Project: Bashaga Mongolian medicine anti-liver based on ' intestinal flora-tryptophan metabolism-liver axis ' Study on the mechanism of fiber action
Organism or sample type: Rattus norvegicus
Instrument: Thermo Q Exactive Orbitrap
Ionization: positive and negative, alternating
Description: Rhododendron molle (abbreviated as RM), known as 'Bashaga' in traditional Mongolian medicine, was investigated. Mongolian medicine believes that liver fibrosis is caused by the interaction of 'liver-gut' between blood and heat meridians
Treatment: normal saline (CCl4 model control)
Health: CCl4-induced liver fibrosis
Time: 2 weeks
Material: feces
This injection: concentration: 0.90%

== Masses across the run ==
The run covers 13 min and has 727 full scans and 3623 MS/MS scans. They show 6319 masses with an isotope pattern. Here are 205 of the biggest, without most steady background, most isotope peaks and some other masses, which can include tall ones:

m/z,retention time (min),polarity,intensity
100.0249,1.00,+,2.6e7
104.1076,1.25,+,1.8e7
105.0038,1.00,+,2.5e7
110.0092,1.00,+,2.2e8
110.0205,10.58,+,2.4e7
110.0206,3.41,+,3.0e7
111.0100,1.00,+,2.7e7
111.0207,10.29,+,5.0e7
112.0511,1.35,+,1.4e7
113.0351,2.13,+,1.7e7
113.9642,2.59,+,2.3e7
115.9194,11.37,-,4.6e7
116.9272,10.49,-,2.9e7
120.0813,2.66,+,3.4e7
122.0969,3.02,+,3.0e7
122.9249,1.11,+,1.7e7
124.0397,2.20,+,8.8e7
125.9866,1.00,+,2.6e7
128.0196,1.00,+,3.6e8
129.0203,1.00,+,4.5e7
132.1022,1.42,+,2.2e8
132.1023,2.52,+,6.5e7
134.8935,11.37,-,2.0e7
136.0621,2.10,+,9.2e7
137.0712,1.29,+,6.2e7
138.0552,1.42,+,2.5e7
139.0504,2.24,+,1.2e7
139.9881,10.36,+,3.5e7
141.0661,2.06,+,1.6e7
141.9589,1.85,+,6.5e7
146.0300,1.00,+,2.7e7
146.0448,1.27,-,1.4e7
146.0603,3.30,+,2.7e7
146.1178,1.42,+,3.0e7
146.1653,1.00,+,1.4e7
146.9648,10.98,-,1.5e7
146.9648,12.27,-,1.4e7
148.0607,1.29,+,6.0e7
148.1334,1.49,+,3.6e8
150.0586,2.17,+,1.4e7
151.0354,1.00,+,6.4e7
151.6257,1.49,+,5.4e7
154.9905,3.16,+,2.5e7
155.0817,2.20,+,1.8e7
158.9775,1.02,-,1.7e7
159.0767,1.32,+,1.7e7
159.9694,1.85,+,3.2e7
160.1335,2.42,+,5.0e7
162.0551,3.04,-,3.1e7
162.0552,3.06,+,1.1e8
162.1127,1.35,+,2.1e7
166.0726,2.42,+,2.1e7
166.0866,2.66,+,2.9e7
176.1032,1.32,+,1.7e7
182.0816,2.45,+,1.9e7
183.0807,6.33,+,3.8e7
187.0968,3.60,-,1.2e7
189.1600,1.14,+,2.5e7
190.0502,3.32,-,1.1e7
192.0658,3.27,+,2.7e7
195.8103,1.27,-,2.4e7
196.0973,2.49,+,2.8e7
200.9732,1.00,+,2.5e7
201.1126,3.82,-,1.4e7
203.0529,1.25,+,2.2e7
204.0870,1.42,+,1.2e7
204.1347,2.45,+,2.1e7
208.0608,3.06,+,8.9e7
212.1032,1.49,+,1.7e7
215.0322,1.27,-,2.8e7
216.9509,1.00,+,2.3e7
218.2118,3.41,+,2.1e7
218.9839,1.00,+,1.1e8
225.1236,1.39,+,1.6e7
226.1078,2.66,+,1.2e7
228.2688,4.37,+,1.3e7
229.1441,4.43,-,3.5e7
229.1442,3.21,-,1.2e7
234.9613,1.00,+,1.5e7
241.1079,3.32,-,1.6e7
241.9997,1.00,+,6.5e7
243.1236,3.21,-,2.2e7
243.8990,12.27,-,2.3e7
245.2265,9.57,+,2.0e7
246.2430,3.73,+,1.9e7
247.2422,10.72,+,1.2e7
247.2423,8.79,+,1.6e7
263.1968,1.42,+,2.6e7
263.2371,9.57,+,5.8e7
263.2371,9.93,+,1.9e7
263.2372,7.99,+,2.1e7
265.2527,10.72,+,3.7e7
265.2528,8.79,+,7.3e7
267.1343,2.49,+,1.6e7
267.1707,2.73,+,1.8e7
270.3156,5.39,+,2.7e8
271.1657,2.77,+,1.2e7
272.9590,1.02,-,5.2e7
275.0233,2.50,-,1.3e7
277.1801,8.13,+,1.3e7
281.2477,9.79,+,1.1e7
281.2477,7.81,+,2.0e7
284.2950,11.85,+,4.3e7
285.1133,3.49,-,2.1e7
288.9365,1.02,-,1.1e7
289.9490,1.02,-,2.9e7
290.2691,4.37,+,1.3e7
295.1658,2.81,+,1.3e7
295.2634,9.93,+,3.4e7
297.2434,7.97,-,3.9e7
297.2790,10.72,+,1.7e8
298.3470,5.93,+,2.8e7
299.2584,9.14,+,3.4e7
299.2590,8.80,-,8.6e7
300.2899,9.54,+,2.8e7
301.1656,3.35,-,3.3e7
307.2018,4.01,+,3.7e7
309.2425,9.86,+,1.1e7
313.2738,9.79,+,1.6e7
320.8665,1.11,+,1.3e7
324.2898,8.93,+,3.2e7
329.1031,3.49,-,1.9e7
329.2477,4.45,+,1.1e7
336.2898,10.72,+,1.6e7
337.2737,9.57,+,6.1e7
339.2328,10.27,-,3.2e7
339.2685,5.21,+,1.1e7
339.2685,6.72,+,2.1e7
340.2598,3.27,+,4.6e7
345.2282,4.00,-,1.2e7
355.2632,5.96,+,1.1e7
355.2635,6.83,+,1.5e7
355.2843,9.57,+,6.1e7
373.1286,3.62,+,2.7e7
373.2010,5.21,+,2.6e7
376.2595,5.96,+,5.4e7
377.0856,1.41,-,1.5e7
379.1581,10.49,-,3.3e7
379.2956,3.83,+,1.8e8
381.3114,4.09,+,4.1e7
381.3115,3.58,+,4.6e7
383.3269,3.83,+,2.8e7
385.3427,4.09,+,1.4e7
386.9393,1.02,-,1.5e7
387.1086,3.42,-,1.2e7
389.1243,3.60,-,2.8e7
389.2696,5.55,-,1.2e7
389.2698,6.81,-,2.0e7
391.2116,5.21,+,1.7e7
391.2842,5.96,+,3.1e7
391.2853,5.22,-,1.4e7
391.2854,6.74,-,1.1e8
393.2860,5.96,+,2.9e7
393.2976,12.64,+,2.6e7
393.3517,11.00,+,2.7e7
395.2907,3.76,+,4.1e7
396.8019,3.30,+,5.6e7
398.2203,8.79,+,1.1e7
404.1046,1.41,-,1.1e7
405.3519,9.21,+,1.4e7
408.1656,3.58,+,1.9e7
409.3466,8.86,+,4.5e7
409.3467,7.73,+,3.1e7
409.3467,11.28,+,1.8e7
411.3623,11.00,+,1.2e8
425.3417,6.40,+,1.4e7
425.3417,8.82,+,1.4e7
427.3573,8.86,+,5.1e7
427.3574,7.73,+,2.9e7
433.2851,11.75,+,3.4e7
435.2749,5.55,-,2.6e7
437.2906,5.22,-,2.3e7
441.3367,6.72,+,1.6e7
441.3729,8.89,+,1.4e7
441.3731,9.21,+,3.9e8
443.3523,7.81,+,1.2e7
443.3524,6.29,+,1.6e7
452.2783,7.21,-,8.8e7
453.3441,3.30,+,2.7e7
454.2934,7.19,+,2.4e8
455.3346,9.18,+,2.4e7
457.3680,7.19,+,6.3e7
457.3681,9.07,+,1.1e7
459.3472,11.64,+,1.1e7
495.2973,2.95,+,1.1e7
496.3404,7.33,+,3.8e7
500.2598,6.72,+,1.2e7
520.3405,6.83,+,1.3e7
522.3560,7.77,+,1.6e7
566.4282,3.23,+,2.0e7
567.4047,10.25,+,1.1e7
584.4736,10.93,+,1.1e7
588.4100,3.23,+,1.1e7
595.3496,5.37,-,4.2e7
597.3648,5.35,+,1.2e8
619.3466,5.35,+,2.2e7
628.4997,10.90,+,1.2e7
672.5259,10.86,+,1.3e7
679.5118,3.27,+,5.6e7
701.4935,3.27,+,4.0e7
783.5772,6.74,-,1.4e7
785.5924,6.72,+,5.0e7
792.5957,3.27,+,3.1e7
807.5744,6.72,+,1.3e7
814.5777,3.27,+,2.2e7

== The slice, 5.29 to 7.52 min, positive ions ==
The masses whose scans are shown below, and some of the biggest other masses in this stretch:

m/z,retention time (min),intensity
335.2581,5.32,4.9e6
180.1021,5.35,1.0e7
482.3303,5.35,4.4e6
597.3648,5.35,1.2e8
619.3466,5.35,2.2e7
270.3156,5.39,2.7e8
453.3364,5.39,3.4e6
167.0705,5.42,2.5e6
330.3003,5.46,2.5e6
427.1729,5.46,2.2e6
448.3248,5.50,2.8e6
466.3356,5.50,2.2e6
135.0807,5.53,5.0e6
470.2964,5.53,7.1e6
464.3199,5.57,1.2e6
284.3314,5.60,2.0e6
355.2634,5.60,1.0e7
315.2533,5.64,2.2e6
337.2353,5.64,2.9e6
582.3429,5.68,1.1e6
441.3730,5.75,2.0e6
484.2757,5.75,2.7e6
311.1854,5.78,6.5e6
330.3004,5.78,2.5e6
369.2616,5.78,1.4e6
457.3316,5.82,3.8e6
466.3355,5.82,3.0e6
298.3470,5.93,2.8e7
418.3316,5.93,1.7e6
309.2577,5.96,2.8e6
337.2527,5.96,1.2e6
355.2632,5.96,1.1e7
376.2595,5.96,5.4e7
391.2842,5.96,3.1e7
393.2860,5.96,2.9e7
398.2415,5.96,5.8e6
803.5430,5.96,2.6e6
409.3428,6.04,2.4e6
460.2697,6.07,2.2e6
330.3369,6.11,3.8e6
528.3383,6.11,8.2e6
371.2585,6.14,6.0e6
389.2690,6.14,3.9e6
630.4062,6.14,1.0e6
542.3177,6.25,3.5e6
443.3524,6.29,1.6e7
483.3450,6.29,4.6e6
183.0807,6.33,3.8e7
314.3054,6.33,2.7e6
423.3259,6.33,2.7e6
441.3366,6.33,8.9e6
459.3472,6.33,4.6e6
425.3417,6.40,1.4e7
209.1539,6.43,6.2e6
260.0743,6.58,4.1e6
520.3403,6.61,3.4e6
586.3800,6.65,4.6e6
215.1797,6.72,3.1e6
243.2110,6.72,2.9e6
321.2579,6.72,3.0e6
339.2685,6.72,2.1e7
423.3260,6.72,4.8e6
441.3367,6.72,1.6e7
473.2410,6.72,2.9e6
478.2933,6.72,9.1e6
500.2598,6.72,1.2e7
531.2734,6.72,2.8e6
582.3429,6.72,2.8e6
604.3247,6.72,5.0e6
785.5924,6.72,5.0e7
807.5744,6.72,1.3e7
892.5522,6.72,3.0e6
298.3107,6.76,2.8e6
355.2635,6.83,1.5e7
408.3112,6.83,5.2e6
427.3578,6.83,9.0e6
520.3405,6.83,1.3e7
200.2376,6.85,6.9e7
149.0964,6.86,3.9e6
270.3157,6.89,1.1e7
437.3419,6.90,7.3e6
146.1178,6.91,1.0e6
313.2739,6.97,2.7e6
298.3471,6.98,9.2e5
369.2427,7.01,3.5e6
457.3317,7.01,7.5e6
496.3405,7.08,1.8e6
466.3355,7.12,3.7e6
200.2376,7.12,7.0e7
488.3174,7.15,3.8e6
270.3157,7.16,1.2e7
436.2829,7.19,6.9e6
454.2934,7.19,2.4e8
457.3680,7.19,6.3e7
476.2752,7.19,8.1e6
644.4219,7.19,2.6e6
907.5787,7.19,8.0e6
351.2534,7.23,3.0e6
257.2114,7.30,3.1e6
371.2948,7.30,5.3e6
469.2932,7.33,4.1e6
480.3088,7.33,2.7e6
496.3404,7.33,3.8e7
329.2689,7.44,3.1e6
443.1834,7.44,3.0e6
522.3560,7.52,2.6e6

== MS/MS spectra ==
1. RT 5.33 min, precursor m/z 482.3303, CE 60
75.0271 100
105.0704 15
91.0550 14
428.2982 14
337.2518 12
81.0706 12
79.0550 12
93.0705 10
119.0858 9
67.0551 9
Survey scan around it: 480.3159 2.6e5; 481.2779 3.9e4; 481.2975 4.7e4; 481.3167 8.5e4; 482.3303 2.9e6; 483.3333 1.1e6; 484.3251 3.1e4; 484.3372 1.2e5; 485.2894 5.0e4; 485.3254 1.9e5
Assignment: The ion is C27H48NO4S+. Estimated probability 0.98.
Peak formulas, by exact mass: m/z 67.0551 C5H7+; m/z 75.0271 C3H7S+; m/z 79.0550 C6H7+; m/z 81.0706 C6H9+; m/z 91.0550 C7H7+; m/z 93.0705 C7H9+; m/z 105.0704 C8H9+; m/z 119.0858 C9H11+

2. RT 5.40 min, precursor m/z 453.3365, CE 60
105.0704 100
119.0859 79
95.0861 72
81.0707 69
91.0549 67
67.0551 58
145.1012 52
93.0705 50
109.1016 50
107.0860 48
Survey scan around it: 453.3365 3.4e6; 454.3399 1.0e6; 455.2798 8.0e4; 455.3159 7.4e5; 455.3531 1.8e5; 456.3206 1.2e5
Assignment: The ion is C30H45O3+. Estimated probability 1.00.
Peak formulas, by exact mass: m/z 67.0551 C5H7+; m/z 81.0707 C6H9+; m/z 91.0549 C7H7+; m/z 93.0705 C7H9+; m/z 95.0861 C7H11+; m/z 105.0704 C8H9+; m/z 107.0860 C8H11+; m/z 109.1016 C8H13+; m/z 119.0859 C9H11+; m/z 145.1012 C11H13+

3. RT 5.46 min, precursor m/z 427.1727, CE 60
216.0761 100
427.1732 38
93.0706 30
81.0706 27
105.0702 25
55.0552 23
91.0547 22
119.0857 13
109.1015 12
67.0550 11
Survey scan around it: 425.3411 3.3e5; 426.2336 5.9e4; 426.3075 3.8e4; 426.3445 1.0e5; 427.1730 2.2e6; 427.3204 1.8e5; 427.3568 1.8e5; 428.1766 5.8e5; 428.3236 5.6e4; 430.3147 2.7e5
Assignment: Ion C22H28NaO7+, likely [M+Na]+ of C22H28O7; structure open. Estimated probability 0.89.
Peak formulas, by exact mass: m/z 55.0552 C4H7+; m/z 67.0550 C5H7+; m/z 81.0706 C6H9+; m/z 91.0547 C7H7+; m/z 93.0706 C7H9+; m/z 105.0702 C8H9+; m/z 109.1015 C8H13+; m/z 119.0857 C9H11+; m/z 216.0761 C11H13NaO3+•; m/z 427.1732 C22H28NaO7+ (precursor)

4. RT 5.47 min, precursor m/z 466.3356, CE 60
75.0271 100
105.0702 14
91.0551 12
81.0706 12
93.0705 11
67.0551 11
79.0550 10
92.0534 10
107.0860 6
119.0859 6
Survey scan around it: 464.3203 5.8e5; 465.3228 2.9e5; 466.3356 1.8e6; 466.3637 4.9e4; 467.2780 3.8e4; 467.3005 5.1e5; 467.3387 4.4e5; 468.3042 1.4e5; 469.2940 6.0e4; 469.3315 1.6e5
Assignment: The ion is C27H48NO3S+. Estimated probability 0.97. Likely class: Steroids and steroid derivatives.
Peak formulas, by exact mass: m/z 67.0551 C5H7+; m/z 75.0271 C3H7S+; m/z 79.0550 C6H7+; m/z 81.0706 C6H9+; m/z 91.0551 C7H7+; m/z 92.0534 C3H10NS+; m/z 93.0705 C7H9+; m/z 105.0702 C8H9+; m/z 107.0860 C8H11+; m/z 119.0859 C9H11+

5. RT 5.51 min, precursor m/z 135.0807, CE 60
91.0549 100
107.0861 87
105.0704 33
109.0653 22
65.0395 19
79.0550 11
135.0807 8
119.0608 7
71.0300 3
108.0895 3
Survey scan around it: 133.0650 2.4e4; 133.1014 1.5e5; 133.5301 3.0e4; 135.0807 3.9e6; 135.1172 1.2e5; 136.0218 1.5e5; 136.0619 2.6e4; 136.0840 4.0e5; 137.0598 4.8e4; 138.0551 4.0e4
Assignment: Ion C9H11O+, likely [M+H]+ of C9H10O; structure open. Estimated probability 0.97. Likely class: Benzene and substituted derivatives.
Structure candidates for C9H10O [M+H]+, most likely first: 3,4-Dimethylbenzaldehyde, Cc1ccc(C=O)cc1C: 0.10; 2,4-Dimethylbenzaldehyde, Cc1ccc(C=O)c(C)c1: 0.10; something else: 0.80
Peak formulas, by exact mass: m/z 65.0395 C5H5+; m/z 79.0550 C6H7+; m/z 91.0549 C7H7+; m/z 105.0704 C8H9+; m/z 107.0861 C8H11+; m/z 109.0653 C7H9O+; m/z 135.0807 C9H11O+ (precursor)

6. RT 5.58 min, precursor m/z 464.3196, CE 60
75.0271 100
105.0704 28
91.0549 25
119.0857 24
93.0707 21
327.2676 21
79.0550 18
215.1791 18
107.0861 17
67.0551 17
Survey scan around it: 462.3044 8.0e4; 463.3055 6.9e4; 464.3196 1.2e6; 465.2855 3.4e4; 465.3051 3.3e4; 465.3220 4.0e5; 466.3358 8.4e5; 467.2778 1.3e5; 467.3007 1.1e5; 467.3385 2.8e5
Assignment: Tentative composition C27H46NO3S+. Another ion of the same compound would help confirm this. Estimated probability 0.70.
Peak formulas, by exact mass: m/z 67.0551 C5H7+; m/z 75.0271 C3H7S+; m/z 79.0550 C6H7+; m/z 91.0549 C7H7+; m/z 93.0707 C7H9+; m/z 105.0704 C8H9+; m/z 107.0861 C8H11+; m/z 119.0857 C9H11+

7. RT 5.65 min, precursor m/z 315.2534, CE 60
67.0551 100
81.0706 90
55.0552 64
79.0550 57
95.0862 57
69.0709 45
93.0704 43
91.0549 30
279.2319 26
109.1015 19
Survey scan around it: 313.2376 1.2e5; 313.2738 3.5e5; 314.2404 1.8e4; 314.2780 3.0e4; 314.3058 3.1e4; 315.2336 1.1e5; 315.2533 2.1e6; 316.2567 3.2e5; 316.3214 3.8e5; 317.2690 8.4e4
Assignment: Ion C18H35O4+, likely [M+H]+ of C18H34O4; structure open. Estimated probability 0.90.
Peak formulas, by exact mass: m/z 55.0552 C4H7+; m/z 67.0551 C5H7+; m/z 69.0709 C5H9+; m/z 79.0550 C6H7+; m/z 81.0706 C6H9+; m/z 91.0549 C7H7+; m/z 93.0704 C7H9+; m/z 95.0862 C7H11+; m/z 109.1015 C8H13+

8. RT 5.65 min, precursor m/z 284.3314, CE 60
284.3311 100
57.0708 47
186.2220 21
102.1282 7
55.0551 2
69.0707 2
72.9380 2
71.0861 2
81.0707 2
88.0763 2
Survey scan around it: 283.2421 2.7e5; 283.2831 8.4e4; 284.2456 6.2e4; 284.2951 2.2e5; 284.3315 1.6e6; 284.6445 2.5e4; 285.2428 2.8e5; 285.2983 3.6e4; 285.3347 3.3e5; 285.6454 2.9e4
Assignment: The ion is C19H42N+. Estimated probability 1.00.
Peak formulas, by exact mass: m/z 55.0551 C4H7+; m/z 57.0708 C4H9+; m/z 69.0707 C5H9+; m/z 102.1282 C6H16N+; m/z 186.2220 C12H28N+; m/z 284.3311 C19H42N+ (precursor)

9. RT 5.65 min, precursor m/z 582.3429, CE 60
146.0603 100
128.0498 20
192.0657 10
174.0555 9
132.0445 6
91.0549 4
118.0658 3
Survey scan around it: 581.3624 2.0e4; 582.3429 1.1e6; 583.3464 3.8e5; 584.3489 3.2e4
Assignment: The ion is C34H48NO7+. Estimated probability 0.98.
Peak formulas, by exact mass: m/z 128.0498 C9H6N+; m/z 132.0445 C8H6NO+; m/z 146.0603 C9H8NO+; m/z 174.0555 C10H8NO2+; m/z 192.0657 C10H10NO3+

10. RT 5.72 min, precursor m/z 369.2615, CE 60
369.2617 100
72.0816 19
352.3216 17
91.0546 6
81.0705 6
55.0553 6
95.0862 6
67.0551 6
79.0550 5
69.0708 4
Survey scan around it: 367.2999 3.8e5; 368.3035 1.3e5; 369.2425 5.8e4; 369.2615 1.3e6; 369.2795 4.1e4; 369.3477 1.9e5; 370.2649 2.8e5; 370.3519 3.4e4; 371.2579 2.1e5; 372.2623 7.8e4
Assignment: Small ions: 95.0862 C7H11+, 91.0546 C7H7+, 81.0705 C6H9+, 79.0550 C6H7+, 72.0816 C4H10N+. Commonly read as 91.0546 (benzyl or tropylium), though other structures fit. No confident formula. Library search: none.

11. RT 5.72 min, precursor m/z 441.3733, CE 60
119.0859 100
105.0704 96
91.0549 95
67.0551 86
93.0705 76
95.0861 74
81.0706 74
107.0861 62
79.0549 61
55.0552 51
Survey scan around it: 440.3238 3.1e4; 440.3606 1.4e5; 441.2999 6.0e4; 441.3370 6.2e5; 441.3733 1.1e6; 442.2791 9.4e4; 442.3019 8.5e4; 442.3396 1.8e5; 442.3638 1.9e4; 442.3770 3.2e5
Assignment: Ion C30H49O2+, likely [M+H]+ of C30H48O2; structure open. Estimated probability 0.81.
Structure candidates for C30H48O2 [M+H]+, most likely first: Soyaspongenol C, CC1(C)C=CC2(C)CCC3(C)C(=CCC4C5(C)CCC(O)C(C)(CO)C5CCC43C)C2C1: 0.08; betulone, C=C(C)C1CCC2(CO)CCC3(C)C(CCC4C5(C)CCC(=O)C(C)(C)C5CCC43C)C12: 0.08; allobetulone, CC1(C)CCC23CCC4(C)C(CCC5C6(C)CCC(=O)C(C)(C)C6CCC54C)C2C1OC3: 0.06; something else: 0.78
Peak formulas, by exact mass: m/z 55.0552 C4H7+; m/z 67.0551 C5H7+; m/z 79.0549 C6H7+; m/z 81.0706 C6H9+; m/z 91.0549 C7H7+; m/z 93.0705 C7H9+; m/z 95.0861 C7H11+; m/z 105.0704 C8H9+; m/z 107.0861 C8H11+; m/z 119.0859 C9H11+

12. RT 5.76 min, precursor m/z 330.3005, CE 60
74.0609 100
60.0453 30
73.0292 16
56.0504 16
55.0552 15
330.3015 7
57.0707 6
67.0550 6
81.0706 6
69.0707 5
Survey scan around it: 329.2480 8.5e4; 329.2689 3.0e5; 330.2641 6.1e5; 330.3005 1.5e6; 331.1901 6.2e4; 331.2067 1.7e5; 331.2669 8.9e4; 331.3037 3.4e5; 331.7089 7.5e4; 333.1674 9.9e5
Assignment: The ion is C19H40NO3+. Estimated probability 1.00.
Peak formulas, by exact mass: m/z 55.0552 C4H7+; m/z 56.0504 C3H6N+; m/z 57.0707 C4H9+; m/z 60.0453 C2H6NO+; m/z 67.0550 C5H7+; m/z 69.0707 C5H9+; m/z 73.0292 C3H5O2+; m/z 74.0609 C3H8NO+; m/z 81.0706 C6H9+; m/z 330.3015 C19H40NO3+ (precursor)

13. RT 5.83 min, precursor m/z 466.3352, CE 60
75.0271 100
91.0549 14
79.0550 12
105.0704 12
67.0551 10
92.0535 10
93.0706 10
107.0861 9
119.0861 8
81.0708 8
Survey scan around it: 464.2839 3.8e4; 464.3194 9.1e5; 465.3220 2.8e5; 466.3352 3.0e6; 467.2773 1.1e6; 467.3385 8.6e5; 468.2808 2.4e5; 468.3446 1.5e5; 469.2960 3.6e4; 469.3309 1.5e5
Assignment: The ion is C27H48NO3S+. Estimated probability 0.97. Likely class: Steroids and steroid derivatives.
Peak formulas, by exact mass: m/z 67.0551 C5H7+; m/z 75.0271 C3H7S+; m/z 79.0550 C6H7+; m/z 81.0708 C6H9+; m/z 91.0549 C7H7+; m/z 92.0535 C3H10NS+; m/z 93.0706 C7H9+; m/z 105.0704 C8H9+; m/z 107.0861 C8H11+; m/z 119.0861 C9H11+

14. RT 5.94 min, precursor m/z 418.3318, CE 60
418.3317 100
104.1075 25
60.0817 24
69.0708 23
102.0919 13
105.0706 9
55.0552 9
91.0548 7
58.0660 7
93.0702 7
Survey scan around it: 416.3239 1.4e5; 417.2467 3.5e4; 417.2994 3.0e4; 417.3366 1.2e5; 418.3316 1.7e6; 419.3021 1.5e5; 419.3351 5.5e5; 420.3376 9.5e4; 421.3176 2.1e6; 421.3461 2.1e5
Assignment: The ion is C26H44NO3+. Estimated probability 0.97.
Peak formulas, by exact mass: m/z 55.0552 C4H7+; m/z 58.0660 C3H8N+; m/z 60.0817 C3H10N+; m/z 69.0708 C5H9+; m/z 91.0548 C7H7+; m/z 93.0702 C7H9+; m/z 102.0919 C5H12NO+; m/z 104.1075 C5H14NO+; m/z 105.0706 C8H9+; m/z 418.3317 C26H44NO3+ (precursor)

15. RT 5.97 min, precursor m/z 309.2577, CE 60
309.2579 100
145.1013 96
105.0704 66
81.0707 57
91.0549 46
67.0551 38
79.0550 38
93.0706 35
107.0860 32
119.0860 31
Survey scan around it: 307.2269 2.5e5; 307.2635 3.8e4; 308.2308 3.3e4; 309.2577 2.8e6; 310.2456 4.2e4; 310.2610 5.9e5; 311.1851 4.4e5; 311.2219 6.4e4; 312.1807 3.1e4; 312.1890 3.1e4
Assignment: The ion is C23H33+. Another ion of the same compound would help confirm this. Estimated probability 0.94.
Peak formulas, by exact mass: m/z 67.0551 C5H7+; m/z 79.0550 C6H7+; m/z 81.0707 C6H9+; m/z 91.0549 C7H7+; m/z 93.0706 C7H9+; m/z 105.0704 C8H9+; m/z 107.0860 C8H11+; m/z 119.0860 C9H11+; m/z 145.1013 C11H13+; m/z 309.2579 C23H33+ (precursor)

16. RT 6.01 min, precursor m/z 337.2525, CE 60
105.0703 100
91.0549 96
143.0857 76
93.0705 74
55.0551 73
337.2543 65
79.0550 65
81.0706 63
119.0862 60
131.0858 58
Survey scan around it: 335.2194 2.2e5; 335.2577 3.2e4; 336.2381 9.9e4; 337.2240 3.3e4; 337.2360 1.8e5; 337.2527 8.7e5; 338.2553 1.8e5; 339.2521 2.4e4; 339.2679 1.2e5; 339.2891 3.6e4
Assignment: The ion is C24H33O+. Estimated probability 0.99.
Peak formulas, by exact mass: m/z 55.0551 C4H7+; m/z 79.0550 C6H7+; m/z 81.0706 C6H9+; m/z 91.0549 C7H7+; m/z 93.0705 C7H9+; m/z 105.0703 C8H9+; m/z 119.0862 C9H11+; m/z 131.0858 C10H11+; m/z 143.0857 C11H11+; m/z 337.2543 C24H33O+ (precursor)

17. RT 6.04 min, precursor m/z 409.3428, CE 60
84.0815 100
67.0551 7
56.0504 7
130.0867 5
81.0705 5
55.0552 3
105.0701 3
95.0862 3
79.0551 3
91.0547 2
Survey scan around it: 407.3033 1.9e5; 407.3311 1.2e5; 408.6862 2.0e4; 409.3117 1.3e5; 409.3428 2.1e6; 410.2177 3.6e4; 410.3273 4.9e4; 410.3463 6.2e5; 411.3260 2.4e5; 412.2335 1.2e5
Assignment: Ion C24H45N2O3+, likely [M+H]+ of C24H44N2O3; structure open. Estimated probability 0.99. Likely class: Carboxylic acids and derivatives.
Peak formulas, by exact mass: m/z 56.0504 C3H6N+; m/z 67.0551 C5H7+; m/z 81.0705 C6H9+; m/z 84.0815 C5H10N+; m/z 130.0867 C6H12NO2+

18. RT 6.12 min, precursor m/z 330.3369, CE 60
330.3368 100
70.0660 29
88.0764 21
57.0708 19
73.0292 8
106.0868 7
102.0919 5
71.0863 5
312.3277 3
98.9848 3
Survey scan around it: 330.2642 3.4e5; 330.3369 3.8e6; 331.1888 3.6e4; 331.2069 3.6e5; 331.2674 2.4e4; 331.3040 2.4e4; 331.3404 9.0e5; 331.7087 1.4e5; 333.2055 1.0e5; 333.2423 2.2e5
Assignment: The ion is C20H44NO2+. Estimated probability 1.00.
Peak formulas, by exact mass: m/z 57.0708 C4H9+; m/z 71.0863 C5H11+; m/z 73.0292 C3H5O2+; m/z 312.3277 C20H42NO+; m/z 330.3368 C20H44NO2+ (precursor)

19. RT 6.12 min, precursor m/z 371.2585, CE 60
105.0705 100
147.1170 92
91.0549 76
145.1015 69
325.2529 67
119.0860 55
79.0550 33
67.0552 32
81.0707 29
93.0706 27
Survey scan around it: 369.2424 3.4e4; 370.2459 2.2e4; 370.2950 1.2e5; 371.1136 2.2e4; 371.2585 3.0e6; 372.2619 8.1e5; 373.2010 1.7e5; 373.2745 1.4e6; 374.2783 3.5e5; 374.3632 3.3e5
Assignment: The ion is C24H35O3+. Estimated probability 1.00.
Peak formulas, by exact mass: m/z 67.0552 C5H7+; m/z 79.0550 C6H7+; m/z 81.0707 C6H9+; m/z 91.0549 C7H7+; m/z 93.0706 C7H9+; m/z 105.0705 C8H9+; m/z 119.0860 C9H11+; m/z 145.1015 C11H13+; m/z 147.1170 C11H15+

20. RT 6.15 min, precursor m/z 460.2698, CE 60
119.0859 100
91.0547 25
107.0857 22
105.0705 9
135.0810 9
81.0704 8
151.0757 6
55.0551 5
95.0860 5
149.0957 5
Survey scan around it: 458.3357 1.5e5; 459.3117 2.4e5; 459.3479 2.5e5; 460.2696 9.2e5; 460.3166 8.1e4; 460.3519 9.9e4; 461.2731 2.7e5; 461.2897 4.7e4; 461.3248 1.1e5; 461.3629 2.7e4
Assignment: The ion is best explained as C26H38NO6+.
Peak formulas, by exact mass: m/z 55.0551 C4H7+; m/z 81.0704 C6H9+; m/z 91.0547 C7H7+; m/z 95.0860 C7H11+; m/z 105.0705 C8H9+; m/z 107.0857 C8H11+; m/z 119.0859 C9H11+; m/z 135.0810 C9H11O+; m/z 151.0757 C9H11O2+

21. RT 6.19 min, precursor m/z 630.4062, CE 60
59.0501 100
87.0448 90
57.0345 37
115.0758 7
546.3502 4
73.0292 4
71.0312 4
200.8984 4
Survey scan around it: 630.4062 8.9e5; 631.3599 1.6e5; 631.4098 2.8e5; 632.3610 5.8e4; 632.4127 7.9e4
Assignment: Small ions: 115.0758 C6H11O2+, 87.0448 C4H7O2+. No confident formula. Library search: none.

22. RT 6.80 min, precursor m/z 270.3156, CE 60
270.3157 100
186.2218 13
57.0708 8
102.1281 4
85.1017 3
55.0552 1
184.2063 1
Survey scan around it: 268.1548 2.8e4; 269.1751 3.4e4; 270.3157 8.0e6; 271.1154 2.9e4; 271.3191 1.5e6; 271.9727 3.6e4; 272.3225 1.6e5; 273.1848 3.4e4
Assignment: The ion is C18H40N+. Estimated probability 1.00. Likely class: Organonitrogen compounds.
Peak formulas, by exact mass: m/z 55.0552 C4H7+; m/z 57.0708 C4H9+; m/z 85.1017 C6H13+; m/z 102.1281 C6H16N+; m/z 184.2063 C12H26N+; m/z 186.2218 C12H28N+; m/z 270.3157 C18H40N+ (precursor)

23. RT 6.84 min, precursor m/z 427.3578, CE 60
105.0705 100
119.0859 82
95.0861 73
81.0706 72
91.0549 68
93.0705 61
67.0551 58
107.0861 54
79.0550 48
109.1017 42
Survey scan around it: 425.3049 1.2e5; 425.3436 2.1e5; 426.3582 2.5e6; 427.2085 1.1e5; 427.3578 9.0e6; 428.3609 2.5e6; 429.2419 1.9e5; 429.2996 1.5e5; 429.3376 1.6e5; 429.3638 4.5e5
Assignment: The ion is C29H47O2+. Estimated probability 0.99.
Peak formulas, by exact mass: m/z 67.0551 C5H7+; m/z 79.0550 C6H7+; m/z 81.0706 C6H9+; m/z 91.0549 C7H7+; m/z 93.0705 C7H9+; m/z 95.0861 C7H11+; m/z 105.0705 C8H9+; m/z 107.0861 C8H11+; m/z 109.1017 C8H13+; m/z 119.0859 C9H11+

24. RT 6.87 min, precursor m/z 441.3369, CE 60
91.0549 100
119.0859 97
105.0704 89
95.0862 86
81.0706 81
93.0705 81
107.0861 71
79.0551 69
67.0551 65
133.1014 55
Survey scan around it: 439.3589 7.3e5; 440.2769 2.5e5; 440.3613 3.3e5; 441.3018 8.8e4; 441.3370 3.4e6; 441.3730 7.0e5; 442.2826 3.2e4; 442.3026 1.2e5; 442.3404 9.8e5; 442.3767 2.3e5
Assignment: The ion is C29H45O3+. Estimated probability 1.00.
Peak formulas, by exact mass: m/z 67.0551 C5H7+; m/z 79.0551 C6H7+; m/z 81.0706 C6H9+; m/z 91.0549 C7H7+; m/z 93.0705 C7H9+; m/z 95.0862 C7H11+; m/z 105.0704 C8H9+; m/z 107.0861 C8H11+; m/z 119.0859 C9H11+; m/z 133.1014 C10H13+

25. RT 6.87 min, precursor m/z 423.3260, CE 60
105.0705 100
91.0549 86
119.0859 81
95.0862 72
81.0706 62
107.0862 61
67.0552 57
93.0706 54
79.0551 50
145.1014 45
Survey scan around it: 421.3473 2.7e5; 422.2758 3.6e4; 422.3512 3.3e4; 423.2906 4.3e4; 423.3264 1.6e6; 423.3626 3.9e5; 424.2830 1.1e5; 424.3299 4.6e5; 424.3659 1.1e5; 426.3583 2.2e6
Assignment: The ion is C29H43O2+. Estimated probability 0.91.
Peak formulas, by exact mass: m/z 67.0552 C5H7+; m/z 79.0551 C6H7+; m/z 81.0706 C6H9+; m/z 91.0549 C7H7+; m/z 93.0706 C7H9+; m/z 95.0862 C7H11+; m/z 105.0705 C8H9+; m/z 107.0862 C8H11+; m/z 119.0859 C9H11+; m/z 145.1014 C11H13+

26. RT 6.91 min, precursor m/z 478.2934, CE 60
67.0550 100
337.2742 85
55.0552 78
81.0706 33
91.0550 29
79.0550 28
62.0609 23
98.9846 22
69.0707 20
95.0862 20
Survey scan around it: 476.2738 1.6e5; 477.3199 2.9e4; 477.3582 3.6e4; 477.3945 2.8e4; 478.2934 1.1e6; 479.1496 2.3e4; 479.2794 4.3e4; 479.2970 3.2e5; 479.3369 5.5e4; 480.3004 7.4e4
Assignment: Level 3: LPE 18:2 | C23H44NO7P | [M+H]+.
Peak formulas, by exact mass: m/z 55.0552 C4H7+; m/z 62.0609 C2H8NO+; m/z 67.0550 C5H7+; m/z 69.0707 C5H9+; m/z 79.0550 C6H7+; m/z 81.0706 C6H9+; m/z 91.0550 C7H7+; m/z 95.0862 C7H11+; m/z 98.9846 H4O4P+

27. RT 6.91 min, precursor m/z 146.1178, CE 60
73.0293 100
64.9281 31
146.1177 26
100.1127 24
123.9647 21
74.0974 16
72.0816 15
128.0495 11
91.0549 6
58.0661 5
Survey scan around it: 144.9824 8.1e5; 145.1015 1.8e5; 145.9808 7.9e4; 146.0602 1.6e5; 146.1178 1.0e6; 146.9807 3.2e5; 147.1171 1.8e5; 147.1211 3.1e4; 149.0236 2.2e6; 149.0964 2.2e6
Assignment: The ion is C7H16NO2+. Estimated probability 1.00.
Peak formulas, by exact mass: m/z 58.0661 C3H8N+; m/z 72.0816 C4H10N+; m/z 73.0293 C3H5O2+; m/z 74.0974 C4H12N+; m/z 100.1127 C6H14N+; m/z 146.1177 C7H16NO2+ (precursor)

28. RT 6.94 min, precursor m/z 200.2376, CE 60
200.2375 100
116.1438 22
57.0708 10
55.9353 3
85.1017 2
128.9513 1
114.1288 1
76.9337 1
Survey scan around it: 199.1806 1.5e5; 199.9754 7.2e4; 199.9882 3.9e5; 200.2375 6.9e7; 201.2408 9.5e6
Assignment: The ion is C13H30N+. Estimated probability 1.00.
Peak formulas, by exact mass: m/z 57.0708 C4H9+; m/z 85.1017 C6H13+; m/z 116.1438 C7H18N+; m/z 200.2375 C13H30N+ (precursor)

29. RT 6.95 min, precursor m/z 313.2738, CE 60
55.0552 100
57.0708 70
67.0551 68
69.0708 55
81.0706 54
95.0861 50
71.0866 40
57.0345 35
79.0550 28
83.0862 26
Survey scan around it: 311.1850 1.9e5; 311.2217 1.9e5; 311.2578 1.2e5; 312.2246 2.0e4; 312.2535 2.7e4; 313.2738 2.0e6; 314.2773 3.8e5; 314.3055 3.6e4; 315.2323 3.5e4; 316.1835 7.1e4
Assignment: The ion is C19H37O3+. May be an in-source fragment. Estimated probability 1.00.
Peak formulas, by exact mass: m/z 55.0552 C4H7+; m/z 57.0345 C3H5O+; m/z 57.0708 C4H9+; m/z 67.0551 C5H7+; m/z 69.0708 C5H9+; m/z 71.0866 C5H11+; m/z 79.0550 C6H7+; m/z 81.0706 C6H9+; m/z 83.0862 C6H11+; m/z 95.0861 C7H11+

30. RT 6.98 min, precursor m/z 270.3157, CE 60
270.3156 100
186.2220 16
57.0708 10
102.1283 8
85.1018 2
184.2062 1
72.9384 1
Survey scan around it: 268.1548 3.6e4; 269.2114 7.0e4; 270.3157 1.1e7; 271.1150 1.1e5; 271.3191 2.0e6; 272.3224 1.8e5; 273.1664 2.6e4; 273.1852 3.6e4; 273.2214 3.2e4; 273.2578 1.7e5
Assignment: The ion is C18H40N+. Estimated probability 1.00. Likely class: Organonitrogen compounds.
Peak formulas, by exact mass: m/z 57.0708 C4H9+; m/z 85.1018 C6H13+; m/z 102.1283 C6H16N+; m/z 184.2062 C12H26N+; m/z 186.2220 C12H28N+; m/z 270.3156 C18H40N+ (precursor)

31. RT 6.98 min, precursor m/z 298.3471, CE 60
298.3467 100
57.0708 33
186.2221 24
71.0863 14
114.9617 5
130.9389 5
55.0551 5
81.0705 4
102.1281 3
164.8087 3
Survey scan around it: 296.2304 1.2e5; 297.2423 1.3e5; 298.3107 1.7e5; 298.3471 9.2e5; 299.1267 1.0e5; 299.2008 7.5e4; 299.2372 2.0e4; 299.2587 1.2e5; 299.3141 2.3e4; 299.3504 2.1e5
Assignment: The ion is C20H44N+. Estimated probability 1.00.
Peak formulas, by exact mass: m/z 55.0551 C4H7+; m/z 57.0708 C4H9+; m/z 71.0863 C5H11+; m/z 102.1281 C6H16N+; m/z 186.2221 C12H28N+; m/z 298.3467 C20H44N+ (precursor)

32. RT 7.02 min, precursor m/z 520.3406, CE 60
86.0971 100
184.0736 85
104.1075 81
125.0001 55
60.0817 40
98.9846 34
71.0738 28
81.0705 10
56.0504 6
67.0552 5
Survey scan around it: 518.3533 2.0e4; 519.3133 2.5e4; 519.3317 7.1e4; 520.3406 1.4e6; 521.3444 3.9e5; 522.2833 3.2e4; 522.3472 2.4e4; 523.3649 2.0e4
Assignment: [M+H]+ of LPC 18:2, C26H50NO7P (rule-based lipid annotation). Double-bond position and branching are not determined.
Peak formulas, by exact mass: m/z 56.0504 C3H6N+; m/z 60.0817 C3H10N+; m/z 67.0552 C5H7+; m/z 81.0705 C6H9+; m/z 86.0971 C5H12N+; m/z 98.9846 H4O4P+; m/z 104.1075 C5H14NO+; m/z 125.0001 C2H6O4P+; m/z 184.0736 C5H15NO4P+

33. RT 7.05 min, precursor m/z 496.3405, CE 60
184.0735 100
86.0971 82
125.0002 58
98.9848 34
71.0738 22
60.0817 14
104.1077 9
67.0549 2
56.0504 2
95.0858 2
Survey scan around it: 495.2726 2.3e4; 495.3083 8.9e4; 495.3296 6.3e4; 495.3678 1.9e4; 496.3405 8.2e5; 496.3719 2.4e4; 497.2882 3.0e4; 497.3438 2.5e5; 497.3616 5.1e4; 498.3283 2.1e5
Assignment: LPC 16:0, C24H50NO7P, [M+H]+; lysophosphatidylcholine by its class-specific fragments.
Peak formulas, by exact mass: m/z 60.0817 C3H10N+; m/z 86.0971 C5H12N+; m/z 98.9848 H4O4P+; m/z 104.1077 C5H14NO+; m/z 125.0002 C2H6O4P+; m/z 184.0735 C5H15NO4P+

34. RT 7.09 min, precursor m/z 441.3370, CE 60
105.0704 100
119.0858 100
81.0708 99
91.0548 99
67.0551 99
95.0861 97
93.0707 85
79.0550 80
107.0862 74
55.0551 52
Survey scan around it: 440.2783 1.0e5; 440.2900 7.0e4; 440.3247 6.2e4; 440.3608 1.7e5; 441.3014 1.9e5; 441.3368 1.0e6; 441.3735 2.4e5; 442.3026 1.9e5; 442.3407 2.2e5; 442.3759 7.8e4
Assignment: The ion is C29H45O3+. Estimated probability 1.00.
Peak formulas, by exact mass: m/z 55.0551 C4H7+; m/z 67.0551 C5H7+; m/z 79.0550 C6H7+; m/z 81.0708 C6H9+; m/z 91.0548 C7H7+; m/z 93.0707 C7H9+; m/z 95.0861 C7H11+; m/z 105.0704 C8H9+; m/z 107.0862 C8H11+; m/z 119.0858 C9H11+

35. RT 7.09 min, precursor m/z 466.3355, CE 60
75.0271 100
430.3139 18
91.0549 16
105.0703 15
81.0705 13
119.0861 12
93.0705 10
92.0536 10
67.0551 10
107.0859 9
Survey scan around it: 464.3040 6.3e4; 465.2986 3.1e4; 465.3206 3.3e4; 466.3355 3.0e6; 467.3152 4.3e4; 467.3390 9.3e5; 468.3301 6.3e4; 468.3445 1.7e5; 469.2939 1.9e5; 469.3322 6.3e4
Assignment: The ion is C27H48NO3S+. Estimated probability 0.97.
Peak formulas, by exact mass: m/z 67.0551 C5H7+; m/z 75.0271 C3H7S+; m/z 81.0705 C6H9+; m/z 91.0549 C7H7+; m/z 92.0536 C3H10NS+; m/z 93.0705 C7H9+; m/z 105.0703 C8H9+; m/z 107.0859 C8H11+; m/z 119.0861 C9H11+

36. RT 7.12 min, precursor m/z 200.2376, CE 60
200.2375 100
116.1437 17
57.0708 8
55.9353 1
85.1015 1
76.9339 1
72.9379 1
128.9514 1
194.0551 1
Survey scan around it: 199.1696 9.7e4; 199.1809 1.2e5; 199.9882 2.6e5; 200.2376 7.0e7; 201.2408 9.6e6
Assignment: The ion is C13H30N+. Estimated probability 1.00.
Peak formulas, by exact mass: m/z 57.0708 C4H9+; m/z 85.1015 C6H13+; m/z 116.1437 C7H18N+; m/z 200.2375 C13H30N+ (precursor)

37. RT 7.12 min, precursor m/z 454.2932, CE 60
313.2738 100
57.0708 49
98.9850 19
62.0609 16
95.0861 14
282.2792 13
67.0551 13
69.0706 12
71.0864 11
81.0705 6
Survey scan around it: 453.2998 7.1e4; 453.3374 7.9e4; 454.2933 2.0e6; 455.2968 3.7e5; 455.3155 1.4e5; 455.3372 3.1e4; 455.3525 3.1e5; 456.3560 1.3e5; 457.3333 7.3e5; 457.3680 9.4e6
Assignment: [M+H]+ of LPE 16:0, C21H44NO7P (rule-based lipid annotation).
Peak formulas, by exact mass: m/z 57.0708 C4H9+; m/z 62.0609 C2H8NO+; m/z 67.0551 C5H7+; m/z 69.0706 C5H9+; m/z 71.0864 C5H11+; m/z 81.0705 C6H9+; m/z 95.0861 C7H11+; m/z 98.9850 H4O4P+

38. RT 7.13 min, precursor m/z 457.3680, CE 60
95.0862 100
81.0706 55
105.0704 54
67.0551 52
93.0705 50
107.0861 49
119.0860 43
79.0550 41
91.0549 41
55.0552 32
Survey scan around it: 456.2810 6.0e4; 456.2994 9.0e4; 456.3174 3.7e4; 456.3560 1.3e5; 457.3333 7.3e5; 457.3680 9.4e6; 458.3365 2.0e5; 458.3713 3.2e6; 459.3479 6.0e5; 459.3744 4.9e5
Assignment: The ion is C30H49O3+. Estimated probability 1.00.
Peak formulas, by exact mass: m/z 55.0552 C4H7+; m/z 67.0551 C5H7+; m/z 79.0550 C6H7+; m/z 81.0706 C6H9+; m/z 91.0549 C7H7+; m/z 93.0705 C7H9+; m/z 95.0862 C7H11+; m/z 105.0704 C8H9+; m/z 107.0861 C8H11+; m/z 119.0860 C9H11+

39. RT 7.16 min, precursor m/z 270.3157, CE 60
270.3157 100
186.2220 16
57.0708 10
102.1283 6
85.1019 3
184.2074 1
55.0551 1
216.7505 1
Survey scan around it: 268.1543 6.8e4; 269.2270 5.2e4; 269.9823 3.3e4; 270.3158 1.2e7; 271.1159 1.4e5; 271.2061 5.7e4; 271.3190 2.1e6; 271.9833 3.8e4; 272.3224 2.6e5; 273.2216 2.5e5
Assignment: The ion is C18H40N+. Estimated probability 1.00.
Peak formulas, by exact mass: m/z 55.0551 C4H7+; m/z 57.0708 C4H9+; m/z 85.1019 C6H13+; m/z 102.1283 C6H16N+; m/z 184.2074 C12H26N+; m/z 186.2220 C12H28N+; m/z 270.3157 C18H40N+ (precursor)

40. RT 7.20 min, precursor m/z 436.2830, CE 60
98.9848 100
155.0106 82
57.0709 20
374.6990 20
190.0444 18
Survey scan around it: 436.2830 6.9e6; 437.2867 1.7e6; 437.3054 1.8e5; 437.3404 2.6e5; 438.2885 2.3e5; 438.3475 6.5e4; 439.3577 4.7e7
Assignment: Tentative composition C21H43NO6P+. Estimated probability 0.72.
Peak formulas, by exact mass: m/z 57.0709 C4H9+; m/z 98.9848 H4O4P+; m/z 155.0106 C3H8O5P+

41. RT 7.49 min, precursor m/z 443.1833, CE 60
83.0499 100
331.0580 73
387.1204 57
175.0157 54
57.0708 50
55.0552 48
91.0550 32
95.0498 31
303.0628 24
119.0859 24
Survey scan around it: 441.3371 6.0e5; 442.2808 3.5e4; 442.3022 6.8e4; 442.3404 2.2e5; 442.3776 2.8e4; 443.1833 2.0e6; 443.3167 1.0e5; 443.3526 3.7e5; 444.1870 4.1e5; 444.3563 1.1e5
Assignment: Small ions: 119.0859 C9H11+, 95.0498 C6H7O+, 91.0550 C7H7+, 83.0499 C5H7O+. Commonly read as 91.0550 (benzyl or tropylium), though other structures fit. No confident formula. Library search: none.

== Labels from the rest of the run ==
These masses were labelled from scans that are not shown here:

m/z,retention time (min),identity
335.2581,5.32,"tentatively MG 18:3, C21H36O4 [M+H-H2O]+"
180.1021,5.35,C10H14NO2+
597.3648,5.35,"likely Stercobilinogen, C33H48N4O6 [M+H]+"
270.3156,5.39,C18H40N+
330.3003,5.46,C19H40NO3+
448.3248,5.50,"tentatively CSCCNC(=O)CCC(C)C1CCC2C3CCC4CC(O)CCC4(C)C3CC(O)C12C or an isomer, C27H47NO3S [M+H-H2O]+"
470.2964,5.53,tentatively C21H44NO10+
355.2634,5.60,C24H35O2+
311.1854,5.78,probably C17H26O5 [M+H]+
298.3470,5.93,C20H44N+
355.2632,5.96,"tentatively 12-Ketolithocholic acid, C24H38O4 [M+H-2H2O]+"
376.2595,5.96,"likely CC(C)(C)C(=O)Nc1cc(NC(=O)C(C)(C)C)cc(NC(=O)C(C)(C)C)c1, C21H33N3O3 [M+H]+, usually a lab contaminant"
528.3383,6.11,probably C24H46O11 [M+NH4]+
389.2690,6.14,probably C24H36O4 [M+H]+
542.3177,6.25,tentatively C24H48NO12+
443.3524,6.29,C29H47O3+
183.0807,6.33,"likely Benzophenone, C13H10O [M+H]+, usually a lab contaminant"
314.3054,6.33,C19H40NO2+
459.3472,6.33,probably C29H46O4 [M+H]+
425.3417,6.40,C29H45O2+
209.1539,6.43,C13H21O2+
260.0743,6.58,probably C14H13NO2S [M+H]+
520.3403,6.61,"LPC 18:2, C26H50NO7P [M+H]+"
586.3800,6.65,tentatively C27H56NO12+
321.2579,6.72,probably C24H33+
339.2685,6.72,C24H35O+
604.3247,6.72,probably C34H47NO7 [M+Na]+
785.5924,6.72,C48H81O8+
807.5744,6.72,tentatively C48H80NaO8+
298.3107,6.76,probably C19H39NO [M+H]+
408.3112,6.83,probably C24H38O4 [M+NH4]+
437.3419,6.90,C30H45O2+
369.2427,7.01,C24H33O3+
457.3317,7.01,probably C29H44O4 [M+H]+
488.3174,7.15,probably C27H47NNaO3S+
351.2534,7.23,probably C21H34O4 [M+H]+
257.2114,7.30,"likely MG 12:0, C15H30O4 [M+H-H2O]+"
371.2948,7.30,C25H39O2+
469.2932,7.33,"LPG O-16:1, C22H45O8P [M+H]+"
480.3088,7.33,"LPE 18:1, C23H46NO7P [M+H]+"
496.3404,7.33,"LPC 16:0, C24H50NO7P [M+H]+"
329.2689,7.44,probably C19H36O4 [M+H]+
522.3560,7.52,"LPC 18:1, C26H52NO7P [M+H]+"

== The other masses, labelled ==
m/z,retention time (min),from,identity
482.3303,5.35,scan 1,C27H48NO4S+
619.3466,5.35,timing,probably [M+Na]+ of the molecule that gives 597.3648 (likely Stercobilinogen)
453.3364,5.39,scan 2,C30H45O3+
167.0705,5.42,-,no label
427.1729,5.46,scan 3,probably C22H28O7 [M+Na]+
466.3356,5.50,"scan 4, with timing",probably [M+H]+ of the molecule that gives 448.3248 (C27H47NO3S)
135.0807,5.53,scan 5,probably C9H10O [M+H]+
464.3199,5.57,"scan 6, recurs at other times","tentatively C27H46NO3S+ (perhaps background, or a peak's tail)"
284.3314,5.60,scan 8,C19H42N+
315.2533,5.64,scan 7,probably C18H34O4 [M+H]+
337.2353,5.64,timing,probably [M+Na]+ of the molecule that gives 315.2533 (C18H34O4)
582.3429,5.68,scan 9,C34H48NO7+
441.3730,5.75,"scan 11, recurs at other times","probably C30H48O2 [M+H]+ (perhaps background, or a peak's tail)"
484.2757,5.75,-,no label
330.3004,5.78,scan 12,C19H40NO3+
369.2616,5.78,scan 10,no label
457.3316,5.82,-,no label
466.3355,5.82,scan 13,C27H48NO3S+
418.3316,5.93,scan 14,C26H44NO3+
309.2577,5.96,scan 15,probably C23H33+
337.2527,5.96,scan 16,C24H33O+
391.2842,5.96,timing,probably [M+H]+ of the molecule that gives 355.2632 (tentatively 12-Ketolithocholic acid)
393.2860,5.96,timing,"probably [M+NH4]+ of the molecule that gives 376.2595 (C21H33N3O3), usually a lab contaminant"
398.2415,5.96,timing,"probably [M+Na]+ of the molecule that gives 376.2595 (C21H33N3O3), usually a lab contaminant"
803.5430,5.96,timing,probably [2M+Na]+ of the molecule that gives 355.2632 (tentatively 12-Ketolithocholic acid)
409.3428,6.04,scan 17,probably C24H44N2O3 [M+H]+
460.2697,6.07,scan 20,C26H38NO6+
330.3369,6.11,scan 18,C20H44NO2+
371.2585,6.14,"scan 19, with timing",probably [M+H-H2O]+ of the molecule that gives 389.2690 (C24H36O4)
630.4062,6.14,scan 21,no label
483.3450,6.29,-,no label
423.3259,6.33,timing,probably [M+H-2H2O]+ of the molecule that gives 459.3472 (C29H46O4)
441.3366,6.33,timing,probably [M+H-H2O]+ of the molecule that gives 459.3472 (C29H46O4)
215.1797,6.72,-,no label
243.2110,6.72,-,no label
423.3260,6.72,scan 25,C29H43O2+
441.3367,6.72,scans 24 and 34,C29H45O3+
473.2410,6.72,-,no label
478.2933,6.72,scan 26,"LPE 18:2, C23H44NO7P [M+H]+"
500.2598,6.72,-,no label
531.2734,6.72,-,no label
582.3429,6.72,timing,probably [M+H]+ of the molecule that gives 604.3247 (C34H47NO7)
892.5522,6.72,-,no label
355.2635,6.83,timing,probably [M+H-2H2O]+ of the molecule that gives 408.3112 (C24H38O4)
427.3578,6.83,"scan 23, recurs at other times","C29H47O2+ (perhaps background, or a peak's tail)"
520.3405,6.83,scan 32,"LPC 18:2, C26H50NO7P [M+H]+"
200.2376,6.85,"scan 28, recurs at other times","C13H30N+ (perhaps background, or a peak's tail)"
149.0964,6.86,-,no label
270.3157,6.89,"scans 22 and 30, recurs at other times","C18H40N+ (perhaps background, or a peak's tail)"
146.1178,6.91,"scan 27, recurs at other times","C7H16NO2+ (perhaps background, or a peak's tail)"
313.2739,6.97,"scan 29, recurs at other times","C19H37O3+ (perhaps background, or a peak's tail)"
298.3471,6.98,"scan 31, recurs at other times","C20H44N+ (perhaps background, or a peak's tail)"
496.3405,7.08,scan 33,"LPC 16:0, C24H50NO7P [M+H]+"
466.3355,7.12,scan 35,C27H48NO3S+
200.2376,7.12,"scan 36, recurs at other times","C13H30N+ (perhaps background, or a peak's tail)"
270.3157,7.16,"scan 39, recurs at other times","C18H40N+ (perhaps background, or a peak's tail)"
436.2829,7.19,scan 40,tentatively C21H43NO6P+
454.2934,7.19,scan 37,"LPE 16:0, C21H44NO7P [M+H]+"
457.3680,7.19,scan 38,C30H49O3+
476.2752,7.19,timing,probably [M+Na]+ of the molecule that gives 454.2934 (LPE 16:0)
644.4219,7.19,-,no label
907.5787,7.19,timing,probably [2M+H]+ of the molecule that gives 454.2934 (LPE 16:0)
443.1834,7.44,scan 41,no label

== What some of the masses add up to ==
- At 5.35 min, 2 masses probably come from one molecule, likely Stercobilinogen (C33H48N4O6): 597.3648 [M+H]+ and 619.3466 [M+Na]+.
- At 5.50 min, 2 masses probably come from one molecule, tentatively CSCCNC(=O)CCC(C)C1CCC2C3CCC4CC(O)CCC4(C)C3CC(O)C12C or an isomer (C27H47NO3S): 448.3248 [M+H-H2O]+ and 466.3356 [M+H]+.
- At 5.64 min, 2 masses probably come from one molecule, C18H34O4: 315.2533 [M+H]+ and 337.2353 [M+Na]+.
- At 5.96 min, 3 masses probably come from one molecule, likely CC(C)(C)C(=O)Nc1cc(NC(=O)C(C)(C)C)cc(NC(=O)C(C)(C)C)c1 (C21H33N3O3), usually a lab contaminant: 376.2595 [M+H]+, 398.2415 [M+Na]+ and 393.2860 [M+NH4]+.
- At 5.96 min, 3 masses probably come from one molecule, tentatively 12-Ketolithocholic acid (C24H38O4): 355.2632 [M+H-2H2O]+, 391.2842 [M+H]+ and 803.5430 [2M+Na]+.
- At 6.14 min, 2 masses probably come from one molecule, C24H36O4: 389.2690 [M+H]+ and 371.2585 [M+H-H2O]+.
- At 6.33 min, 3 masses probably come from one molecule, C29H46O4: 459.3472 [M+H]+, 441.3366 [M+H-H2O]+ and 423.3259 [M+H-2H2O]+.
- At 6.72 min, 2 masses probably come from one molecule, C34H47NO7: 604.3247 [M+Na]+ and 582.3429 [M+H]+.
- At 6.83 min, 2 masses probably come from one molecule, C24H38O4: 408.3112 [M+NH4]+ and 355.2635 [M+H-2H2O]+.
- At 7.19 min, 3 masses probably come from one molecule, LPE 16:0 (C21H44NO7P): 454.2934 [M+H]+, 476.2752 [M+Na]+ and 907.5787 [2M+H]+.